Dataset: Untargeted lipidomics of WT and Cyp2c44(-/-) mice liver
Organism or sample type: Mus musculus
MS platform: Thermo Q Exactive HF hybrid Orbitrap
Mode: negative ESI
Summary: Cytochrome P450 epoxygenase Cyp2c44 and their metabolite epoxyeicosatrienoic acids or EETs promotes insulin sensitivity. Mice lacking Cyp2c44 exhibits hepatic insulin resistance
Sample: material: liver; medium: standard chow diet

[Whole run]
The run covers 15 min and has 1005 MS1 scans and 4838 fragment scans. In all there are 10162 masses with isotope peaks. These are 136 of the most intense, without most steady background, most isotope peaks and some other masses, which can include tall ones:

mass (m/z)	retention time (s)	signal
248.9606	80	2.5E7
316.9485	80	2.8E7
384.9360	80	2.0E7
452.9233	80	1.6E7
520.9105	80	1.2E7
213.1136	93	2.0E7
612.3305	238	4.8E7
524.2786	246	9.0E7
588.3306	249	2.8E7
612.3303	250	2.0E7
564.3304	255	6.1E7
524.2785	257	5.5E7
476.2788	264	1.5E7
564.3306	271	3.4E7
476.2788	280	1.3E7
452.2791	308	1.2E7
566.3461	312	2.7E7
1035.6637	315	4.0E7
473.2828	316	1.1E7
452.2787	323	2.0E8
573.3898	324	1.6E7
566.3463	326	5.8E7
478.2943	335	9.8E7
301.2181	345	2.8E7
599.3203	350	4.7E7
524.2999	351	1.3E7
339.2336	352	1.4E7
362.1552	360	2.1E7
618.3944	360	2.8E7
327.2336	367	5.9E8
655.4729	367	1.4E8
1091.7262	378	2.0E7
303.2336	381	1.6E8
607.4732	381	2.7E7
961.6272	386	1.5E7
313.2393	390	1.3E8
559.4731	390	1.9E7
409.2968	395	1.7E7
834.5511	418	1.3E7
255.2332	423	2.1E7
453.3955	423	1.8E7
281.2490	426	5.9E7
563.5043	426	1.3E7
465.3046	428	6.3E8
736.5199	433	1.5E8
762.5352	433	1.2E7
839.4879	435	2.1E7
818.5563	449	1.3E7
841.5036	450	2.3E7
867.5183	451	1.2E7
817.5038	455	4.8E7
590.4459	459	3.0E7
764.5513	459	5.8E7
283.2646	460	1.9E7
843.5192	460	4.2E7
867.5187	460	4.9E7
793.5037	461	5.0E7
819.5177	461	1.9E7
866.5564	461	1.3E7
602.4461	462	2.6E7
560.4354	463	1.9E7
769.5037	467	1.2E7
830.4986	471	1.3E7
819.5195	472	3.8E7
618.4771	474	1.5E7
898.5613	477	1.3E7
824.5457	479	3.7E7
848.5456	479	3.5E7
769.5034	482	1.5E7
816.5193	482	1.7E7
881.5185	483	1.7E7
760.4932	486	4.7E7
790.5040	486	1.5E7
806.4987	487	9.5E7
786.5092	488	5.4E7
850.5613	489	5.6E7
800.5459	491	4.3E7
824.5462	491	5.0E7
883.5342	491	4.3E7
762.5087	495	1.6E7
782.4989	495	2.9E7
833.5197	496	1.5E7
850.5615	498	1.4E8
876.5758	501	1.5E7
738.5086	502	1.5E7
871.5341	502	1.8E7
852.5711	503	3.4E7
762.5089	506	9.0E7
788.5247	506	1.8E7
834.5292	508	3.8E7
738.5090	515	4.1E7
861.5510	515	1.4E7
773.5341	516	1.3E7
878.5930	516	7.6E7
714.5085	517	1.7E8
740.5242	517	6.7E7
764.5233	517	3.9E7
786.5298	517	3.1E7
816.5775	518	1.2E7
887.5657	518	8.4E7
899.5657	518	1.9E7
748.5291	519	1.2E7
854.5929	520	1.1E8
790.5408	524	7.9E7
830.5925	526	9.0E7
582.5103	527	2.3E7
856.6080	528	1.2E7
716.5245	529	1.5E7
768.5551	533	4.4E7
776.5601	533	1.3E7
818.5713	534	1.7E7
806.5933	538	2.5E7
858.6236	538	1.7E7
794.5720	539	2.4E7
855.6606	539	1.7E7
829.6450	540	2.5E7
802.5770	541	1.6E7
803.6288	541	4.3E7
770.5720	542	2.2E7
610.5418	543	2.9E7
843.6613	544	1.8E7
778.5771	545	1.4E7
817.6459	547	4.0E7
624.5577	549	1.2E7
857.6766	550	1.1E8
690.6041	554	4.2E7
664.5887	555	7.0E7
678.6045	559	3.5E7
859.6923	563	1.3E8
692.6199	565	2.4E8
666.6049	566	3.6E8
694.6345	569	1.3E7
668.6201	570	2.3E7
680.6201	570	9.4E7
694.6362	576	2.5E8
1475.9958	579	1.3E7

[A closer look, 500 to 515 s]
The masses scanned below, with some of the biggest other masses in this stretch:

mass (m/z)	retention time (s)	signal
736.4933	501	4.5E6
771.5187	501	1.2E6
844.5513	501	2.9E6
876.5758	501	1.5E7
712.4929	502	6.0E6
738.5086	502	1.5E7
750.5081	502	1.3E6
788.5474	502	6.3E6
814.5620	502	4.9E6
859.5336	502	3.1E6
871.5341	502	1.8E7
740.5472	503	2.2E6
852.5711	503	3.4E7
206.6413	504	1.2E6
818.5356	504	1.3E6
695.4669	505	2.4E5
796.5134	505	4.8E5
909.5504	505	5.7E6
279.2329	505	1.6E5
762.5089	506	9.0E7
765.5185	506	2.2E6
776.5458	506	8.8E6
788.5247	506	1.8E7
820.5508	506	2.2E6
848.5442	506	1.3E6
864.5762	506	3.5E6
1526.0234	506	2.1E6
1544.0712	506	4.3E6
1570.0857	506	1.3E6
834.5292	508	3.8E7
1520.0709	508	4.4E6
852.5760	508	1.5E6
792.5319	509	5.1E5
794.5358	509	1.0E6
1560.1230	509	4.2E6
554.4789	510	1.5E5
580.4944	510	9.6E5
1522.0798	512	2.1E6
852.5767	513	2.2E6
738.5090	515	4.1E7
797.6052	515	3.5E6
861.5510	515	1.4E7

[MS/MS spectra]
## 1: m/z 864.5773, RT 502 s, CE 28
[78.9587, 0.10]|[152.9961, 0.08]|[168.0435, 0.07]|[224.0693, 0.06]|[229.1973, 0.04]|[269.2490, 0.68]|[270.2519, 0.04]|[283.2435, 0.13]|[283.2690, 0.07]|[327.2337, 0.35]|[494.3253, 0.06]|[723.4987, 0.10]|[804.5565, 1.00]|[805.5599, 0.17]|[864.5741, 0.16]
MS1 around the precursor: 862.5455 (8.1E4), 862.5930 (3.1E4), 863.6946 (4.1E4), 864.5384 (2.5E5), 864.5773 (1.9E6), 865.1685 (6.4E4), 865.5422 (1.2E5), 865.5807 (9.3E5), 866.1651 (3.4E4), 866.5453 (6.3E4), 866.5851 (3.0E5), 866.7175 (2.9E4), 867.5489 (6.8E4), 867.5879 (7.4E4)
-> phosphatidylcholine; PC 17:0_22:6; C47H82NO8P; [M+HCOO]-. Chain lengths come from the fragments; sn-positions and double-bond positions are open.
Annotated peaks:
  m/z 78.9587 O3P-
  m/z 152.9961 C3H6O5P-
  m/z 168.0435 C4H11NO4P-
  m/z 224.0693 C7H15NO5P-
  m/z 269.2490 C17H33O2-
  m/z 283.2435 C21H31-
  m/z 327.2337 C22H31O2-
  m/z 494.3253 C24H49NO7P-
  m/z 723.4987 C41H72O8P-
  m/z 804.5565 C46H79NO8P- loss of C2H4O2
  m/z 864.5741 C48H83NO10P- (precursor)

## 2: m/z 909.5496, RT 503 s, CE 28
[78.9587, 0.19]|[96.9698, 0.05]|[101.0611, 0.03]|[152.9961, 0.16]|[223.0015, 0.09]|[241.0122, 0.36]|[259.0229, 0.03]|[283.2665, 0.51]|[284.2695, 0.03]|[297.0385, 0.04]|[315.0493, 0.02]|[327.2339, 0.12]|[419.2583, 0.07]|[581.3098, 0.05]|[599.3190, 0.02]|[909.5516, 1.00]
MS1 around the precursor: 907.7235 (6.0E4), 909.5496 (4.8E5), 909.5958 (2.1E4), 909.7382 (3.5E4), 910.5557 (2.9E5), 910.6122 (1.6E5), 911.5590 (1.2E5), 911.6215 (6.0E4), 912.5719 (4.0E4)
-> Level 3: PI 18:0_22:6 | C49H83O13P | [M-H]-. Chain lengths come from the fragments; sn-positions and double-bond positions are open.
Annotated peaks:
  m/z 78.9587 O3P-
  m/z 96.9698 H2O4P-
  m/z 101.0611 C5H9O2-
  m/z 152.9961 C3H6O5P-
  m/z 223.0015 C6H8O7P-
  m/z 241.0122 C6H10O8P-
  m/z 259.0229 C6H12O9P-
  m/z 297.0385 C9H14O9P-
  m/z 315.0493 C9H16O10P-
  m/z 327.2339 C22H31O2-
  m/z 581.3098 C27H50O11P-
  m/z 599.3190 C27H52O12P-
  m/z 909.5516 C49H82O13P- (precursor)

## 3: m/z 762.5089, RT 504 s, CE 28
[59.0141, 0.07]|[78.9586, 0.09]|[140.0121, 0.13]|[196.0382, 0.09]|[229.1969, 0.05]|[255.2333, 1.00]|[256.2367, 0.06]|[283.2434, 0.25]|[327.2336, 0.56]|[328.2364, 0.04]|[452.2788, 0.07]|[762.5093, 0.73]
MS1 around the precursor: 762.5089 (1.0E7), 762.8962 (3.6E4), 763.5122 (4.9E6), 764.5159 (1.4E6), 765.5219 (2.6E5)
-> PE 16:0_22:6, C43H74NO8P, [M-H]-; phosphatidylethanolamine by its class-specific fragments. Chain lengths come from the fragments; sn-positions and double-bond positions are open.
Annotated peaks:
  m/z 59.0141 C2H3O2-
  m/z 78.9586 O3P-
  m/z 140.0121 C2H7NO4P-
  m/z 196.0382 C5H11NO5P-
  m/z 229.1969 C17H25-
  m/z 255.2333 C16H31O2-
  m/z 283.2434 C21H31-
  m/z 327.2336 C22H31O2-
  m/z 452.2788 C21H43NO7P-
  m/z 762.5093 C43H73NO8P- (precursor)

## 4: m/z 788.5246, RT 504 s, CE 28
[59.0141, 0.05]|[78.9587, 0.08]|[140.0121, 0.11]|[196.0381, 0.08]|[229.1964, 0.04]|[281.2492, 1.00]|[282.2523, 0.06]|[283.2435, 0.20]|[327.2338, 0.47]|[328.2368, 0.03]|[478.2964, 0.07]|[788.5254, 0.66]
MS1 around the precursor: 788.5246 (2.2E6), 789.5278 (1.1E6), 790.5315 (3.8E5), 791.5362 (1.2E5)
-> [M-H]- of PE 18:1_22:6, C45H76NO8P (rule-based lipid annotation).
Annotated peaks:
  m/z 59.0141 C2H3O2-
  m/z 78.9587 O3P-
  m/z 140.0121 C2H7NO4P-
  m/z 196.0381 C5H11NO5P-
  m/z 281.2492 C18H33O2-
  m/z 283.2435 C21H31-
  m/z 327.2338 C22H31O2-
  m/z 788.5254 C45H75NO8P- (precursor)

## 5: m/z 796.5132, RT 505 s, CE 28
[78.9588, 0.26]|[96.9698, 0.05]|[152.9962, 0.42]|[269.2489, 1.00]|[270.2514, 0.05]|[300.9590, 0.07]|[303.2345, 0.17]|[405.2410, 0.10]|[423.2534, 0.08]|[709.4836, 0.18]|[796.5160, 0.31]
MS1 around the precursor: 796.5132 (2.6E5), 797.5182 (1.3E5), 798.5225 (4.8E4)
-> The fragments point to phosphatidylserine: PS 17:0_20:4, C43H76NO10P, [M-H]-. Chain lengths come from the fragments; sn-positions and double-bond positions are open.
Annotated peaks:
  m/z 78.9588 O3P-
  m/z 96.9698 H2O4P-
  m/z 152.9962 C3H6O5P-
  m/z 269.2489 C17H33O2-
  m/z 303.2345 C20H31O2-
  m/z 405.2410 C20H38O6P-
  m/z 709.4836 C40H70O8P- loss of C3H5NO2
  m/z 796.5160 C43H75NO10P- (precursor)

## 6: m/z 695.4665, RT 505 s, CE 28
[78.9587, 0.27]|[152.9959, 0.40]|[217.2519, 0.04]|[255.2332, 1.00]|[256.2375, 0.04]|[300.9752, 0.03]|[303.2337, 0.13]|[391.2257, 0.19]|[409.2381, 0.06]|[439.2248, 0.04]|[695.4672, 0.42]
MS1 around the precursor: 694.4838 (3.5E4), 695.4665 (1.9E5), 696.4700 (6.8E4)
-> Level 3: PA 16:0_20:4 | C39H69O8P | [M-H]-.
Annotated peaks:
  m/z 78.9587 O3P-
  m/z 152.9959 C3H6O5P-
  m/z 255.2332 C16H31O2-
  m/z 303.2337 C20H31O2-
  m/z 391.2257 C19H36O6P-
  m/z 409.2381 C19H38O7P-
  m/z 695.4672 C39H68O8P- (precursor)

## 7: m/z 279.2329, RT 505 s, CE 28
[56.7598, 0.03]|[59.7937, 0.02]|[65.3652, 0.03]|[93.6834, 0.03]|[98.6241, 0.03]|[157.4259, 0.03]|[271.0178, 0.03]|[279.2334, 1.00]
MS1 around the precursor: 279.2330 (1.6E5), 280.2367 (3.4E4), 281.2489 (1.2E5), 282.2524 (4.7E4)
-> Best ion formula, uncertain: C18H31O2-. A better scan would help confirm this.

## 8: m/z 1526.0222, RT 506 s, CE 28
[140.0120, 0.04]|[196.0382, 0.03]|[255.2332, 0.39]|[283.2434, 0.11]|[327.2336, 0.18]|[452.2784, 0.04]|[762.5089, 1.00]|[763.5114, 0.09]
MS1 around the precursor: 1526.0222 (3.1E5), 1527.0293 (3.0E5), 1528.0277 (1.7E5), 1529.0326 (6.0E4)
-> Elutes with scan 3, and the two masses fit one molecule, C43H74NO8P, as [M-H]- there and [2M-H]- here. That would make the ion C86H147N2O16P2-.

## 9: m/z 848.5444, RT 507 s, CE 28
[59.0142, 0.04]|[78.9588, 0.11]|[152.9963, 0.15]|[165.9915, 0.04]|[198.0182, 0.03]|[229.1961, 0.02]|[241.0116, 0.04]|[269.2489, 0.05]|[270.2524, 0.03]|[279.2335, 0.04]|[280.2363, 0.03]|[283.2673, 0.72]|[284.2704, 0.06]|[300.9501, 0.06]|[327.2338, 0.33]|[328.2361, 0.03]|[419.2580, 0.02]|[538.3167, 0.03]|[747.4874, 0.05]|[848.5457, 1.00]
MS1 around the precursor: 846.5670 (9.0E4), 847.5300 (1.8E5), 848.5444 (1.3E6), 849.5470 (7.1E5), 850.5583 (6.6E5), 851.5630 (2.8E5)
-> Ion formula C47H79NO10P-; adduct and structure open. This ion alone may not settle the call.

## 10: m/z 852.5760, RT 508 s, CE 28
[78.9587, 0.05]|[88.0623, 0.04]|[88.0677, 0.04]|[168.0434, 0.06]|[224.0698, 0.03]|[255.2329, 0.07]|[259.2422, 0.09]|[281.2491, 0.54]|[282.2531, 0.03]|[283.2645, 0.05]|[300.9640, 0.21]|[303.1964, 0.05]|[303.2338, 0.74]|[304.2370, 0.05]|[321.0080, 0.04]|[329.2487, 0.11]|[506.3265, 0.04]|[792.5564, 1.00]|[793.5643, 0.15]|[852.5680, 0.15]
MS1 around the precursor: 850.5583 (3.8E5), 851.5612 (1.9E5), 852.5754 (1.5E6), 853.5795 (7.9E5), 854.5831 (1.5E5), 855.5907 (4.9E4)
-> Level 3: PC 18:1_20:4 | C46H82NO8P | [M+HCOO]-.
Annotated peaks:
  m/z 78.9587 O3P-
  m/z 168.0434 C4H11NO4P-
  m/z 255.2329 C16H31O2-
  m/z 281.2491 C18H33O2-
  m/z 283.2645 C18H35O2-
  m/z 303.1964 C19H27O3-
  m/z 303.2338 C20H31O2-
  m/z 329.2487 C22H33O2-
  m/z 792.5564 C45H79NO8P- loss of C2H4O2
  m/z 793.5643 C45H80NO8P-•
  m/z 852.5680 C47H83NO10P- (precursor)

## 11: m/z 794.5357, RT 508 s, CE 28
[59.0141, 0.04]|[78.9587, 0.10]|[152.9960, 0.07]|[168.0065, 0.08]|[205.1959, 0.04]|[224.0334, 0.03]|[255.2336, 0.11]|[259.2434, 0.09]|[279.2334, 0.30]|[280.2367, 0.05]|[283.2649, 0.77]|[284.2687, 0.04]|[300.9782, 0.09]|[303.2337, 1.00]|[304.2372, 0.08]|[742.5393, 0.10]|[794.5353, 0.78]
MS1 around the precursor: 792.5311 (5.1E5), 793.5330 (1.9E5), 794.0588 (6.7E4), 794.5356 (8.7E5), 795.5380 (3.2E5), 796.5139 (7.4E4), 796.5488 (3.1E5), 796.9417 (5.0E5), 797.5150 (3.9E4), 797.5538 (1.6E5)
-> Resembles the [M-H]- spectrum of PE 38:4 (m/z 766.5392); the precursor differs by +CO. Formula C44H78NO9P, [M-H]-. The scaffold is a hypothesis.
Annotated peaks:
  m/z 78.9587 O3P-
  m/z 168.0065 C3H7NO5P-
  m/z 205.1959 C15H25-
  m/z 224.0334 C6H11NO6P-
  m/z 259.2434 C19H31-
  m/z 283.2649 C18H35O2-
  m/z 303.2337 C20H31O2-
  m/z 794.5353 C44H77NO9P- (precursor)

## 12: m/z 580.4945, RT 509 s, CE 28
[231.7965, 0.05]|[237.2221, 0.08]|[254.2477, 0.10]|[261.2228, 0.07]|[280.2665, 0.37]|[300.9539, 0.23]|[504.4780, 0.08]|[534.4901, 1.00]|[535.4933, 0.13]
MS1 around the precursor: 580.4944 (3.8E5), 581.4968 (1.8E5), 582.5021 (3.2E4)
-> Ion formula C35H66NO5-; adduct and structure open. A better scan would help confirm this. (p = 0.98).
Annotated peaks:
  m/z 237.2221 C16H29O-
  m/z 261.2228 C18H29O-
  m/z 504.4780 C33H62NO2- loss of C2H4O3
  m/z 534.4901 C34H64NO3- loss of CH2O2

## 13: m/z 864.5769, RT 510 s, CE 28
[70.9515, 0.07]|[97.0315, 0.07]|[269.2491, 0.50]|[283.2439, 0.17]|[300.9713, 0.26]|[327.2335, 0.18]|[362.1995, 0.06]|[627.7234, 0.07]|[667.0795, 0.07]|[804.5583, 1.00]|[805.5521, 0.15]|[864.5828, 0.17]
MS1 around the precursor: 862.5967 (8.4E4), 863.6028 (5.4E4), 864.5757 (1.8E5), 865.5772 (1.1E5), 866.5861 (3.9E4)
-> phosphatidylcholine; PC 17:0_22:6; C47H82NO8P; [M+HCOO]-.
Annotated peaks:
  m/z 269.2491 C17H33O2-
  m/z 283.2439 C21H31-
  m/z 327.2335 C22H31O2-
  m/z 804.5583 C46H79NO8P- loss of C2H4O2
  m/z 864.5828 C48H83NO10P- (precursor)

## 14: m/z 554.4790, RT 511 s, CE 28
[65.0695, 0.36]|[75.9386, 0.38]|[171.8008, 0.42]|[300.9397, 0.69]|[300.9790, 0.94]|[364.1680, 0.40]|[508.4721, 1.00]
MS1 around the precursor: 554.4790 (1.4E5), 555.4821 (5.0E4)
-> Best ion formula, uncertain: C33H64NO5-. Some main peaks are unassigned, so the spectrum may be mixed.

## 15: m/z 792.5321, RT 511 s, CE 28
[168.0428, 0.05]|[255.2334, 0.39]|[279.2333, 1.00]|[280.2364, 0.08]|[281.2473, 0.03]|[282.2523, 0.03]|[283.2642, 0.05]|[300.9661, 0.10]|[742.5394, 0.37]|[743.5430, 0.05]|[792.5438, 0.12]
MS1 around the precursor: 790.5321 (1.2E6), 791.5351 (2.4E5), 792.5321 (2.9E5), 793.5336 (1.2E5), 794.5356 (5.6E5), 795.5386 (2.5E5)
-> A weak lead: PC 34:2, C42H80NO8P, [M+Cl]-. (p = 0.50).
Annotated peaks:
  m/z 255.2334 C16H31O2-
  m/z 279.2333 C18H31O2-
  m/z 283.2642 C18H35O2-

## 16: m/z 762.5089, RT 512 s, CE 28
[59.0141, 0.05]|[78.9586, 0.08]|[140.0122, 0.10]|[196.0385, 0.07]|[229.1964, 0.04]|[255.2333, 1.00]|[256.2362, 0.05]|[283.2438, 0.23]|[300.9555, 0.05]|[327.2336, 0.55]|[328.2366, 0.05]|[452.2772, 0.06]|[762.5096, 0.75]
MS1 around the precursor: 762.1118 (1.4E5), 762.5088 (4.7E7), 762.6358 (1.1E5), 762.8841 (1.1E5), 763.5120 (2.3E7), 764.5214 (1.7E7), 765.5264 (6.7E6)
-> The fragments point to phosphatidylethanolamine: PE 16:0_22:6, C43H74NO8P, [M-H]-.
Annotated peaks:
  m/z 59.0141 C2H3O2-
  m/z 78.9586 O3P-
  m/z 140.0122 C2H7NO4P-
  m/z 196.0385 C5H11NO5P-
  m/z 255.2333 C16H31O2-
  m/z 283.2438 C21H31-
  m/z 327.2336 C22H31O2-
  m/z 452.2772 C21H43NO7P-
  m/z 762.5096 C43H73NO8P- (precursor)

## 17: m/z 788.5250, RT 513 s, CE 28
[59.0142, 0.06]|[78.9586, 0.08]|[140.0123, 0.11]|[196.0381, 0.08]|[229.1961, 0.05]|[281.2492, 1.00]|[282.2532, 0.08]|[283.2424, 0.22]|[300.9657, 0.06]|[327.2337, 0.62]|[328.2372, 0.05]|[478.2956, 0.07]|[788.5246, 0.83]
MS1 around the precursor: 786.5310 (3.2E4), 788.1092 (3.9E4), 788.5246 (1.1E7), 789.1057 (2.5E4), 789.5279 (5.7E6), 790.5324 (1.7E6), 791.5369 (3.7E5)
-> Appears at about the same time as scan 9, and the two masses fit one molecule, C45H76NO8P, as [M+CH3COO]- there and [M-H]- here. [M-H]- of PE 18:1_22:6, C45H76NO8P (rule-based lipid annotation).
Annotated peaks:
  m/z 59.0142 C2H3O2-
  m/z 78.9586 O3P-
  m/z 140.0123 C2H7NO4P-
  m/z 196.0381 C5H11NO5P-
  m/z 229.1961 C17H25-
  m/z 281.2492 C18H33O2-
  m/z 283.2424 C21H31-
  m/z 327.2337 C22H31O2-
  m/z 788.5246 C45H75NO8P- (precursor)

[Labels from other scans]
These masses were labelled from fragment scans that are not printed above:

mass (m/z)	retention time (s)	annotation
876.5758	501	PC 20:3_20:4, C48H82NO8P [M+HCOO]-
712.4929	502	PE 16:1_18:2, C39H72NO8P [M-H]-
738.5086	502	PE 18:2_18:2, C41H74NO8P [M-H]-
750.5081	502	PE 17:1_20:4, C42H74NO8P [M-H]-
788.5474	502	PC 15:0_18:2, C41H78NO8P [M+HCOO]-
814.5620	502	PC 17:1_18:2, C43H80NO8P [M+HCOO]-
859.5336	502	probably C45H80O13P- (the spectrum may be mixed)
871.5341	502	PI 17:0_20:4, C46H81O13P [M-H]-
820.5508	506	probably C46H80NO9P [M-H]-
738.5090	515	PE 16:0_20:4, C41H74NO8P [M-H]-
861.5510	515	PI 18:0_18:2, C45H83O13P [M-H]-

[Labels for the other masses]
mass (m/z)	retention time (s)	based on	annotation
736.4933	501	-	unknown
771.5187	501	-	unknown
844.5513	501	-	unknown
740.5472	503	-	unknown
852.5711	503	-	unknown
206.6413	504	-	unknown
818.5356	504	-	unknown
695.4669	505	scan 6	PA 16:0_20:4, C39H69O8P [M-H]-
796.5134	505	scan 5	PS 17:0_20:4, C43H76NO10P [M-H]-
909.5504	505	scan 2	PI 18:0_22:6, C49H83O13P [M-H]-
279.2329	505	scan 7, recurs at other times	tentatively C18H31O2- (perhaps background, or a peak's tail)
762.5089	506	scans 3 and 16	PE 16:0_22:6, C43H74NO8P [M-H]-
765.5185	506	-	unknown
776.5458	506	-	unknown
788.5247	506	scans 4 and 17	PE 18:1_22:6, C45H76NO8P [M-H]-
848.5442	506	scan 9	probably C47H79NO10P-
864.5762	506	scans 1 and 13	PC 17:0_22:6, C47H82NO8P [M+HCOO]-
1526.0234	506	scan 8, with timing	probably [2M-H]- of the molecule that gives 762.5089 (PE 16:0_22:6)
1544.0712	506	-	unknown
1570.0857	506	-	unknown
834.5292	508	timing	probably [M+HCOO]- of the molecule that gives 788.5247 (PE 18:1_22:6)
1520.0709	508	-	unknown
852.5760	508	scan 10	PC 18:1_20:4, C46H82NO8P [M+HCOO]-
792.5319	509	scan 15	tentatively PC 34:2, C42H80NO8P [M+Cl]-
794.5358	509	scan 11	probably C44H78NO9P [M-H]-
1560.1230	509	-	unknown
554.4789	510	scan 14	tentatively C33H64NO5- (the spectrum may be mixed)
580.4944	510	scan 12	probably C35H66NO5-
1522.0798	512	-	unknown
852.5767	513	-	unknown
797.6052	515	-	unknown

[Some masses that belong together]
- At 506 s, 2 masses probably come from one molecule, PE 16:0_22:6 (C43H74NO8P): 762.5089 [M-H]- and 1526.0234 [2M-H]-.
- At 506 s, 2 masses probably come from one molecule, PE 18:1_22:6 (C45H76NO8P): 788.5247 [M-H]- and 834.5292 [M+HCOO]-.